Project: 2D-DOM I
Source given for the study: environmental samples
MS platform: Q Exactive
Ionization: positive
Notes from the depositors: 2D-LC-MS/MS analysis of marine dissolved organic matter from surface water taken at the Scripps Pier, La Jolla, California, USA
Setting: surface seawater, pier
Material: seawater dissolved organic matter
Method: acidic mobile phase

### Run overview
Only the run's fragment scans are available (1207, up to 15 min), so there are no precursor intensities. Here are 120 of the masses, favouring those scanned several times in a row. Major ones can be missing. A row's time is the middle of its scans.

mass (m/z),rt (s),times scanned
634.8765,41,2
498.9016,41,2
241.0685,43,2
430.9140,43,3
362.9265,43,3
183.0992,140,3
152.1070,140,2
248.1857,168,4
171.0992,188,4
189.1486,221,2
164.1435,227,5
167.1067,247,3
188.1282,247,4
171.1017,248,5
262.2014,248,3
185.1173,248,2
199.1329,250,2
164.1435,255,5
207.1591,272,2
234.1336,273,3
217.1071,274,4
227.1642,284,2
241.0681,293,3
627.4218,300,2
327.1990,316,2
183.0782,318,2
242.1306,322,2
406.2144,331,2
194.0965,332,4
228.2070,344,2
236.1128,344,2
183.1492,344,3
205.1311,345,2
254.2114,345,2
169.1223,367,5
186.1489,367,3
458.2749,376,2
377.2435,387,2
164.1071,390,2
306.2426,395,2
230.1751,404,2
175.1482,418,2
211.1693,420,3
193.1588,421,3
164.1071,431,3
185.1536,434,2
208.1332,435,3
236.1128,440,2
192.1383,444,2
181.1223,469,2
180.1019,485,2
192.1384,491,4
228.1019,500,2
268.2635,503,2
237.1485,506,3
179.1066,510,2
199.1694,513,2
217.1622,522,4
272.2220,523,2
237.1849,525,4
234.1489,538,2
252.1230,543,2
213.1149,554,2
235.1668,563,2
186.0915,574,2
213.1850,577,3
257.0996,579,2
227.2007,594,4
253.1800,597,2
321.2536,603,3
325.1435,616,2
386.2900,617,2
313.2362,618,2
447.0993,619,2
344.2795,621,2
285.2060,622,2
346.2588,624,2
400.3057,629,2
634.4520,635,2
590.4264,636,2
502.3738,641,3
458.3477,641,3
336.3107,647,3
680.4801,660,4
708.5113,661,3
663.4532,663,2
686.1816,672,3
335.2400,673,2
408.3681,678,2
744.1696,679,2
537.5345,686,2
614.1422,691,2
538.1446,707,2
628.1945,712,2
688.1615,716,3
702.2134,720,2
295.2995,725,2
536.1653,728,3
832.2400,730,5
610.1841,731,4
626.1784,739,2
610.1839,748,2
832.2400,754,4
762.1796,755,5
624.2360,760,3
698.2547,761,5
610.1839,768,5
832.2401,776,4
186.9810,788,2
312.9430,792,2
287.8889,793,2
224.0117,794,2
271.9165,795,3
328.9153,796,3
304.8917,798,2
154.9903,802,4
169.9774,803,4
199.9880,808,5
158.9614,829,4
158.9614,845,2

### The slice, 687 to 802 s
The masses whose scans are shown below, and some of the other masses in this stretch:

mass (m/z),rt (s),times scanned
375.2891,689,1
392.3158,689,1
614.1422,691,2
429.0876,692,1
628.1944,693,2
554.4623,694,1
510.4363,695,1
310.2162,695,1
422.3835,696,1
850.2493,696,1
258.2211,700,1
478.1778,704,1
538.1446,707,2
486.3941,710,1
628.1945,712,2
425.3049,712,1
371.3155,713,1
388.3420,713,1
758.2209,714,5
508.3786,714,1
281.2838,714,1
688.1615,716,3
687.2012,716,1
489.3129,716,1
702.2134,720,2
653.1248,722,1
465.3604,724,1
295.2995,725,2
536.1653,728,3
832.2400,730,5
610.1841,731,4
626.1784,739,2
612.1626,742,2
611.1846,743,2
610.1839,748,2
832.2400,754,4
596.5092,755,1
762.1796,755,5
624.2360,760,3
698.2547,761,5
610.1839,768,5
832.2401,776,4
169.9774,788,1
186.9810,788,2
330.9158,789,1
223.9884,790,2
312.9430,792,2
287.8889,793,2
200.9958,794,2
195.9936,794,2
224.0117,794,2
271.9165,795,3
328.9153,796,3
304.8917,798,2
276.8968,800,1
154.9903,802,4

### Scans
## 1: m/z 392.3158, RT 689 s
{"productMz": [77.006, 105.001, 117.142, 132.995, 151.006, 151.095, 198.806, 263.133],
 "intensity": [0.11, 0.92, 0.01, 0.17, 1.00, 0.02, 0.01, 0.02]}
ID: Best ion formula, uncertain: C24H42NO3+. Some main peaks are unassigned, so the spectrum may be mixed.

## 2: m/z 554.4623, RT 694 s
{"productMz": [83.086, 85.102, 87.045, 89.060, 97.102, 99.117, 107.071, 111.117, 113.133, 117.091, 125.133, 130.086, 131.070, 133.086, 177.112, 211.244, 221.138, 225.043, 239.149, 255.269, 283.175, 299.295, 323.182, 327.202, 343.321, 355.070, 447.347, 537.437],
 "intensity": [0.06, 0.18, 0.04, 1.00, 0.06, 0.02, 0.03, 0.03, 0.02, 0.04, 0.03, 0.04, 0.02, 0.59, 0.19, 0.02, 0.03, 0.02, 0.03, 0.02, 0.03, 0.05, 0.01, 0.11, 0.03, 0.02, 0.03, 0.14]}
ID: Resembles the [M+NH4]+ spectrum of Polidocanol (CCCCCCCCCCCCOCCOCCOCCOCCOCCOCCOCCOCCOCCO, m/z 600.4681); the precursor differs by -CH2O2. So [M+NH4]+ of C29H60O8. Treat the relationship as a lead only.
Peak assignments:
- 537.437 C29H61O8+ loss of NH3
- 327.202 C14H31O8+
- 283.175 C12H27O7+
- 255.269 C17H35O+
- 239.149 C10H23O6+
- 131.070 C6H11O3+
- 125.133 C9H17+
- 117.091 C6H13O2+
- 113.133 C8H17+
- 111.117 C8H15+
- 107.071 C4H11O3+
- 99.117 C7H15+
- 97.102 C7H13+
- 87.045 C4H7O2+
- 85.102 C6H13+
- 83.086 C6H11+

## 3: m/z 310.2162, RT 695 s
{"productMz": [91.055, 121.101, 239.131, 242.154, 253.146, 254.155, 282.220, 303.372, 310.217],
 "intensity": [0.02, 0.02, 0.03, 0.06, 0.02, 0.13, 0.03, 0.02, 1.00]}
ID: Best ion formula, uncertain: C21H28NO+. Confidence 0.74.
Peak assignments:
- 310.217 precursor
- 254.155 C17H20NO+ loss of C4H8
- 253.146 C17H19NO+•
- 242.154 C16H20NO+ loss of C5H8
- 239.131 C16H17NO+•
- 121.101 C9H13+ loss of C12H15NO
- 91.055 C7H7+
Chance of each structure for C21H27NO [M+H]+:
- Pseudopteroxazole, CC(C)=CC1CC(C)C2CCC(C)c3c2c1c(C)c1ncoc31: 0.27
- CC(C)=CC1CC(C)C2CCC(C)c3c2c1c(C)c1ocnc31: 0.03
- none of these: 0.70

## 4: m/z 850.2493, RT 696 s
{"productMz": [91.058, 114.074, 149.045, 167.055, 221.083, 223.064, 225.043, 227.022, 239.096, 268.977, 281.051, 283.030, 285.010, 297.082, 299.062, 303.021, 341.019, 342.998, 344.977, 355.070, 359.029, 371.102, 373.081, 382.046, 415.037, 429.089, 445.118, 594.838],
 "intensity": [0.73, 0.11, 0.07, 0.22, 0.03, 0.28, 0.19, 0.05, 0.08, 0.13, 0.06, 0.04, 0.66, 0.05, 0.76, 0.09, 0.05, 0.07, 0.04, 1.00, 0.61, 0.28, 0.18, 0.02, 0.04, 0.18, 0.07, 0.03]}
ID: Reads as siloxane background ion. Confidence 0.95.

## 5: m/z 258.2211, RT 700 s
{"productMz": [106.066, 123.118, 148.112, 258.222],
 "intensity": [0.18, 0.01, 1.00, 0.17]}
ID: Likely formula C18H27N ([M+H]+, ion C18H28N+). Confidence 0.90.
Peak assignments:
- 258.222 precursor
- 148.112 C10H14N+ loss of C8H14
- 106.066 C7H8N+ loss of C11H20

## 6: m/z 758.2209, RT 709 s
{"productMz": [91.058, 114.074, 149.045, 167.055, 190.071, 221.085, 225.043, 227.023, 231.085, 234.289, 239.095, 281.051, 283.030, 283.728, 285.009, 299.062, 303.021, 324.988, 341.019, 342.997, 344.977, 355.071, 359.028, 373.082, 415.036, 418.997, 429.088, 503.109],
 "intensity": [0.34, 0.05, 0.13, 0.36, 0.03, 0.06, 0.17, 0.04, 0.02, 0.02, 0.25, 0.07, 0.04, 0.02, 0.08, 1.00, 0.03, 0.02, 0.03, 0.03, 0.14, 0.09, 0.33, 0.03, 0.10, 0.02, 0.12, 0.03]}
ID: Reads as siloxane background ion. Confidence 0.95.

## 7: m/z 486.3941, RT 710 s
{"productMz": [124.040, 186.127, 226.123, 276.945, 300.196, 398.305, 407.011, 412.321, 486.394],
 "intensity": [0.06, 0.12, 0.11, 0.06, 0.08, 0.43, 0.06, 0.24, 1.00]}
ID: Best ion formula, uncertain: C31H52NO3+. Confidence 0.53.
Peak assignments:
- 486.394 precursor
- 412.321 C27H42NO2+ loss of C4H10O
- 398.305 C26H40NO2+ loss of C5H12O
- 300.196 C19H26NO2+ loss of C12H26O
- 226.123 C15H16NO+
- 186.127 C13H16N+
- 124.040 C6H6NO2+

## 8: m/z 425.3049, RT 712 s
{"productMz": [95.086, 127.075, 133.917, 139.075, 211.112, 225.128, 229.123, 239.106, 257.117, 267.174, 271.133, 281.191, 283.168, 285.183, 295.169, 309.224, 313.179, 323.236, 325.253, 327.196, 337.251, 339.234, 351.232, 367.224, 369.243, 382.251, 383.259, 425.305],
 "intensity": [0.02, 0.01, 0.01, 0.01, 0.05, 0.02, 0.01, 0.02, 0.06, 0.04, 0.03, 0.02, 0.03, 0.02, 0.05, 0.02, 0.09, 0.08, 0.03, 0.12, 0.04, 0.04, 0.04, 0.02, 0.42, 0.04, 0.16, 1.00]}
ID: Composition C28H41O3+; not identified further. Confidence 0.98.
Peak assignments:
- 425.305 precursor
- 383.259 C25H35O3+ loss of C3H6
- 369.243 C24H33O3+ loss of C4H8
- 351.232 C24H31O2+ loss of C4H10O
- 339.234 C23H31O2+ loss of C5H10O
- 327.196 C21H27O3+ loss of C7H14
- 325.253 C23H33O+ loss of C5H8O2
- 295.169 C20H23O2+ loss of C8H18O
- 281.191 C20H25O+ loss of C8H16O2
- 271.133 C17H19O3+ loss of C11H22
- 267.174 C19H23O+ loss of C9H18O2
- 257.117 C16H17O3+ loss of C12H24
- 239.106 C16H15O2+ loss of C12H26O
- 225.128 C16H17O+
- 211.112 C15H15O+
- 95.086 C7H11+

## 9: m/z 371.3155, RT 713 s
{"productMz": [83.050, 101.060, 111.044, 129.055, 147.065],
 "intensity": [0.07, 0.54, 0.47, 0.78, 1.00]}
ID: Likely Di(2-ethylhexyl) adipate, CCCCC(CC)COC(=O)CCCCC(=O)OCC(CC)CCCC (C22H42O4, [M+H]+). Confidence 0.71.
Peak assignments:
- 147.065 C6H11O4+
- 129.055 C6H9O3+
- 111.044 C6H7O2+
- 101.060 C5H9O2+
- 83.050 C5H7O+
Chance of each structure for C22H42O4 [M+H]+:
- Di(2-ethylhexyl) adipate, CCCCC(CC)COC(=O)CCCCC(=O)OCC(CC)CCCC: 0.71
- bis(2,2,4-trimethylpentyl) hexanedioate, CC(C)CC(C)(C)COC(=O)CCCCC(=O)OCC(C)(C)CC(C)C: 0.05
- Dioctyl adipate, CCCCCCCCOC(=O)CCCCC(=O)OCCCCCCCC: 0.04
- none of these: 0.20

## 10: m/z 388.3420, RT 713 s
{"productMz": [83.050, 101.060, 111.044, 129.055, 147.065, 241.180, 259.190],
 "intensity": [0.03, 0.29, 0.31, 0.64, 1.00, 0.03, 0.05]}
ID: Comes out with scan 9, and together they fit one molecule, C22H42O4, as [M+H]+ there and [M+NH4]+ here. So this ion is probably C22H46NO4+.
Peak assignments:
- 259.190 C14H27O4+ loss of C8H19N
- 147.065 C6H11O4+
- 129.055 C6H9O3+
- 111.044 C6H7O2+
- 101.060 C5H9O2+

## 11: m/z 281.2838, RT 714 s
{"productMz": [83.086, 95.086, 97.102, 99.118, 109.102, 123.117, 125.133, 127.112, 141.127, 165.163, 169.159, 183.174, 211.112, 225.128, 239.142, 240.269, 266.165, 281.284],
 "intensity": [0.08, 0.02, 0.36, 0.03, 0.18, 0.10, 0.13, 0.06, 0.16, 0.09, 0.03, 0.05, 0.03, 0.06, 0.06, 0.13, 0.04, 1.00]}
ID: Composition C19H37O+; not identified further. Confidence 0.97.
Peak assignments:
- 281.284 precursor
- 183.174 C12H23O+ loss of C7H14
- 169.159 C11H21O+ loss of C8H16
- 165.163 C12H21+ loss of C7H16O
- 141.127 C9H17O+ loss of C10H20
- 127.112 C8H15O+ loss of C11H22
- 125.133 C9H17+ loss of C10H20O
- 123.117 C9H15+ loss of C10H22O
- 109.102 C8H13+ loss of C11H24O
- 99.118 C7H15+ loss of C12H22O
- 97.102 C7H13+ loss of C12H24O
- 95.086 C7H11+ loss of C12H26O
- 83.086 C6H11+ loss of C13H26O

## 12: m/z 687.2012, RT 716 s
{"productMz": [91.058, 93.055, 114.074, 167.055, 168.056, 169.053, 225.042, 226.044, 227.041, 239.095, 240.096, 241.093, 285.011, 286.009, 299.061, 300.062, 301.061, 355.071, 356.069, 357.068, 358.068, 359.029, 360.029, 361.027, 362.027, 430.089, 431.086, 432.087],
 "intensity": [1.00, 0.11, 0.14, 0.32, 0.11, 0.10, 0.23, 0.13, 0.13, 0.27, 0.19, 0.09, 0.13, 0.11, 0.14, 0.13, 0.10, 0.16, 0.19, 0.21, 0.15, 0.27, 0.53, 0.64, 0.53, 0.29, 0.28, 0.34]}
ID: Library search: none. Formula: undetermined. Low-mass fragments fit 93.055 C3H9O3+.

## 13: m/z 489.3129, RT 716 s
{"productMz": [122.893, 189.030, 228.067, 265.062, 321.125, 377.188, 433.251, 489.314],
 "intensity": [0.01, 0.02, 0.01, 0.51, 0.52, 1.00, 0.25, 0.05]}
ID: Likely formula C29H45O4P ([M+H]+, ion C29H46O4P+). Confidence 0.95. Class: Organic phosphoric acids and derivatives.
Peak assignments:
- 489.314 precursor
- 433.251 C25H38O4P+ loss of C4H8
- 377.188 C21H30O4P+ loss of C8H16
- 321.125 C17H22O4P+ loss of C12H24
- 265.062 C13H14O4P+

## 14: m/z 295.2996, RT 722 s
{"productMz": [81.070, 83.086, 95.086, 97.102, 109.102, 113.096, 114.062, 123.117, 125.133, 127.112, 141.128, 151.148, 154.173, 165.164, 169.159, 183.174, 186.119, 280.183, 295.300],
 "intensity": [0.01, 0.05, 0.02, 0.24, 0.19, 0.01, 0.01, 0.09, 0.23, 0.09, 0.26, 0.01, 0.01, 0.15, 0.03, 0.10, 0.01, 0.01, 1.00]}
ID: Composition C20H39O+; not identified further. Confidence 0.92.
Peak assignments:
- 295.300 precursor
- 183.174 C12H23O+ loss of C8H16
- 169.159 C11H21O+ loss of C9H18
- 165.164 C12H21+ loss of C8H18O
- 151.148 C11H19+ loss of C9H20O
- 141.128 C9H17O+ loss of C11H22
- 127.112 C8H15O+ loss of C12H24
- 125.133 C9H17+ loss of C11H22O
- 123.117 C9H15+ loss of C11H24O
- 113.096 C7H13O+ loss of C13H26
- 109.102 C8H13+ loss of C12H26O
- 97.102 C7H13+ loss of C13H26O
- 95.086 C7H11+
- 83.086 C6H11+
- 81.070 C6H9+

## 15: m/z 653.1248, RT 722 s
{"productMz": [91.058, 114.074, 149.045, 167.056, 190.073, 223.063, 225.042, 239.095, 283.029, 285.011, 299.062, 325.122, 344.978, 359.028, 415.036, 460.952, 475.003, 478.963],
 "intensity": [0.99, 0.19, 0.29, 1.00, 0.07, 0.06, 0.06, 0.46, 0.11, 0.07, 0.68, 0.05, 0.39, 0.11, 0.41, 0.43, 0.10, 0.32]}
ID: Reads as siloxane background ion. Confidence 0.95.

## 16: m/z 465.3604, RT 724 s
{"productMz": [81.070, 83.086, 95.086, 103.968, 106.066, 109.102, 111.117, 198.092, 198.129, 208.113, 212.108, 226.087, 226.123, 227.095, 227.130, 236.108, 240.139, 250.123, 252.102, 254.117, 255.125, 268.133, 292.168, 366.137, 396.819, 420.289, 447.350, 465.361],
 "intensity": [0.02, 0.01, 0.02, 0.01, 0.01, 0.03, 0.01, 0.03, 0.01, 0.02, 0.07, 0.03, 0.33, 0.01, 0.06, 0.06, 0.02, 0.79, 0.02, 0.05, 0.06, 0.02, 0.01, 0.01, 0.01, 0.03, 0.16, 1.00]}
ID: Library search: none. Candidate ion formulas, none certain: C27H50N2O2P+, score 0.19. Precursor loses H2O to 447.350.

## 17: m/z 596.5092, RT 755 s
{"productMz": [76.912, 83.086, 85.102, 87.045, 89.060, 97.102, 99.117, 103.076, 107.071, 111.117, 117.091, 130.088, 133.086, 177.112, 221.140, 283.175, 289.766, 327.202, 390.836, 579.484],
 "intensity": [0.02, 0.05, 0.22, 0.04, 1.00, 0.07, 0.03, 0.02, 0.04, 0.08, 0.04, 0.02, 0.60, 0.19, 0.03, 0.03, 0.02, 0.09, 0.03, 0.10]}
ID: Likely formula C32H66O8 ([M+NH4]+, ion C32H70NO8+). Confidence 0.96.
Peak assignments:
- 579.484 C32H67O8+ loss of NH3
- 327.202 C14H31O8+
- 117.091 C6H13O2+
- 111.117 C8H15+
- 97.102 C7H13+
- 85.102 C6H13+
- 83.086 C6H11+
Chance of each structure for C32H66O8 [M+NH4]+:
- CCCCCCCCCCCCCCCCCCOCCOCCOCCOCCOCCOCCOCCO: 0.51
- none of these: 0.49

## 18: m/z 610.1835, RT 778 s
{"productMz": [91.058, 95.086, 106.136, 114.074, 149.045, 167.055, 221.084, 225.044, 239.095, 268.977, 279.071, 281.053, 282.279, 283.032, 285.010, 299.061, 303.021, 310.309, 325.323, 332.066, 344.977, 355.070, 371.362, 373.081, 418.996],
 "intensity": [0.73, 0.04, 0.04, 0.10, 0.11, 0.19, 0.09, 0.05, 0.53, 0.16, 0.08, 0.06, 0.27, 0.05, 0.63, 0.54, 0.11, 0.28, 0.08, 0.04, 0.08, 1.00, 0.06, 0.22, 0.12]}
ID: Reads as siloxane background ion. Confidence 0.95.

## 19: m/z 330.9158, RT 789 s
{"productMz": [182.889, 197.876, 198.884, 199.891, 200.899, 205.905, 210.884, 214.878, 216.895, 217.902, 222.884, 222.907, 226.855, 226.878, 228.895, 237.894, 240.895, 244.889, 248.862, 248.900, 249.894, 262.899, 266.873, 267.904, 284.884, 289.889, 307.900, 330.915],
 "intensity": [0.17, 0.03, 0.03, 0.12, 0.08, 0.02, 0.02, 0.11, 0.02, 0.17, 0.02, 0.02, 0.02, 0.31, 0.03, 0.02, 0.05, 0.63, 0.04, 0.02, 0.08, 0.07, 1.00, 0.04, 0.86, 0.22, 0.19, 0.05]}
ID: Reads as inorganic or metal-containing ion. Confidence 0.80.

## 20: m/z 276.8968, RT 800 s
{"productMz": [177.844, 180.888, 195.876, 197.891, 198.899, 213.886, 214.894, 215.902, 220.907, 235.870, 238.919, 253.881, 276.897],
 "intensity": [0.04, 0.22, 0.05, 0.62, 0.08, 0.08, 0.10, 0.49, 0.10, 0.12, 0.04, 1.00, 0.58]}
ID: Reads as inorganic or metal-containing ion. Confidence 0.80.

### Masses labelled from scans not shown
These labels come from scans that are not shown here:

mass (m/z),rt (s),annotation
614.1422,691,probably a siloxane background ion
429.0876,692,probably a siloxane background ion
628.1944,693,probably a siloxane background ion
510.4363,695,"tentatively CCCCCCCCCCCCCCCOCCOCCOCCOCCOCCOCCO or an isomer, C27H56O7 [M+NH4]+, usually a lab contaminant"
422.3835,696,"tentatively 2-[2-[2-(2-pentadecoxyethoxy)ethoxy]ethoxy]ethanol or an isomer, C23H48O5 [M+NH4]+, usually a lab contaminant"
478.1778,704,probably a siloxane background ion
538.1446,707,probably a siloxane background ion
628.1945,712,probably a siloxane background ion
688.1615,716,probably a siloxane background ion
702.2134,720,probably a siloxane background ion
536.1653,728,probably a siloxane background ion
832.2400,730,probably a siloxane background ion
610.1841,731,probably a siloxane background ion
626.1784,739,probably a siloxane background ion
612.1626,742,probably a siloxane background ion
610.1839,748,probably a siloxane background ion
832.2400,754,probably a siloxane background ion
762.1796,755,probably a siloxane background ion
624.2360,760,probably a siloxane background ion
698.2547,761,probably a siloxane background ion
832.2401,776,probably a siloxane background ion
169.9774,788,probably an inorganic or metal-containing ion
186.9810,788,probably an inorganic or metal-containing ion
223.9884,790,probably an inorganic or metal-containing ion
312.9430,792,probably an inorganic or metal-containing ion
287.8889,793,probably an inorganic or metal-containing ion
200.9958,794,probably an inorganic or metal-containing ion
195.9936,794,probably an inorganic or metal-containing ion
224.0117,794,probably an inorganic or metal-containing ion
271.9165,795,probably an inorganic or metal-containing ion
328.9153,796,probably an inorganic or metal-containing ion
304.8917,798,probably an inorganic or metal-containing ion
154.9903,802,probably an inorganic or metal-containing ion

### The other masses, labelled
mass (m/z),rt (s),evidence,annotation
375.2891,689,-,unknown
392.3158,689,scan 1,tentatively C24H42NO3+ (the spectrum may be mixed)
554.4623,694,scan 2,probably C29H60O8 [M+NH4]+
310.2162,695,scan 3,tentatively C21H28NO+
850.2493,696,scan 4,probably a siloxane background ion
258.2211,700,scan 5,probably C18H27N [M+H]+
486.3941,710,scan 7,tentatively C31H52NO3+
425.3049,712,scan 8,C28H41O3+
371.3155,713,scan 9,"likely Di(2-ethylhexyl) adipate, C22H42O4 [M+H]+, usually a lab contaminant"
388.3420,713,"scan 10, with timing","probably [M+NH4]+ of the molecule that gives 371.3155 (likely Di(2-ethylhexyl) adipate), usually a lab contaminant"
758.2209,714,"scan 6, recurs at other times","probably a siloxane background ion (perhaps background, or a peak's tail)"
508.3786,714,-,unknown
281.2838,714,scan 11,C19H37O+
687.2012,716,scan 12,unknown
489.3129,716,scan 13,probably C29H45O4P [M+H]+
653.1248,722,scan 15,probably a siloxane background ion
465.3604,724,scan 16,unknown
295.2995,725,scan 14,C20H39O+
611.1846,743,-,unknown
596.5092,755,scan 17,probably C32H66O8 [M+NH4]+
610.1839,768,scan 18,probably a siloxane background ion
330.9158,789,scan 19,probably an inorganic or metal-containing ion
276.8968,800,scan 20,probably an inorganic or metal-containing ion

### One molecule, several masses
- At 713 s, 2 masses probably come from one molecule, likely Di(2-ethylhexyl) adipate (C22H42O4), usually a lab contaminant: 371.3155 [M+H]+ and 388.3420 [M+NH4]+.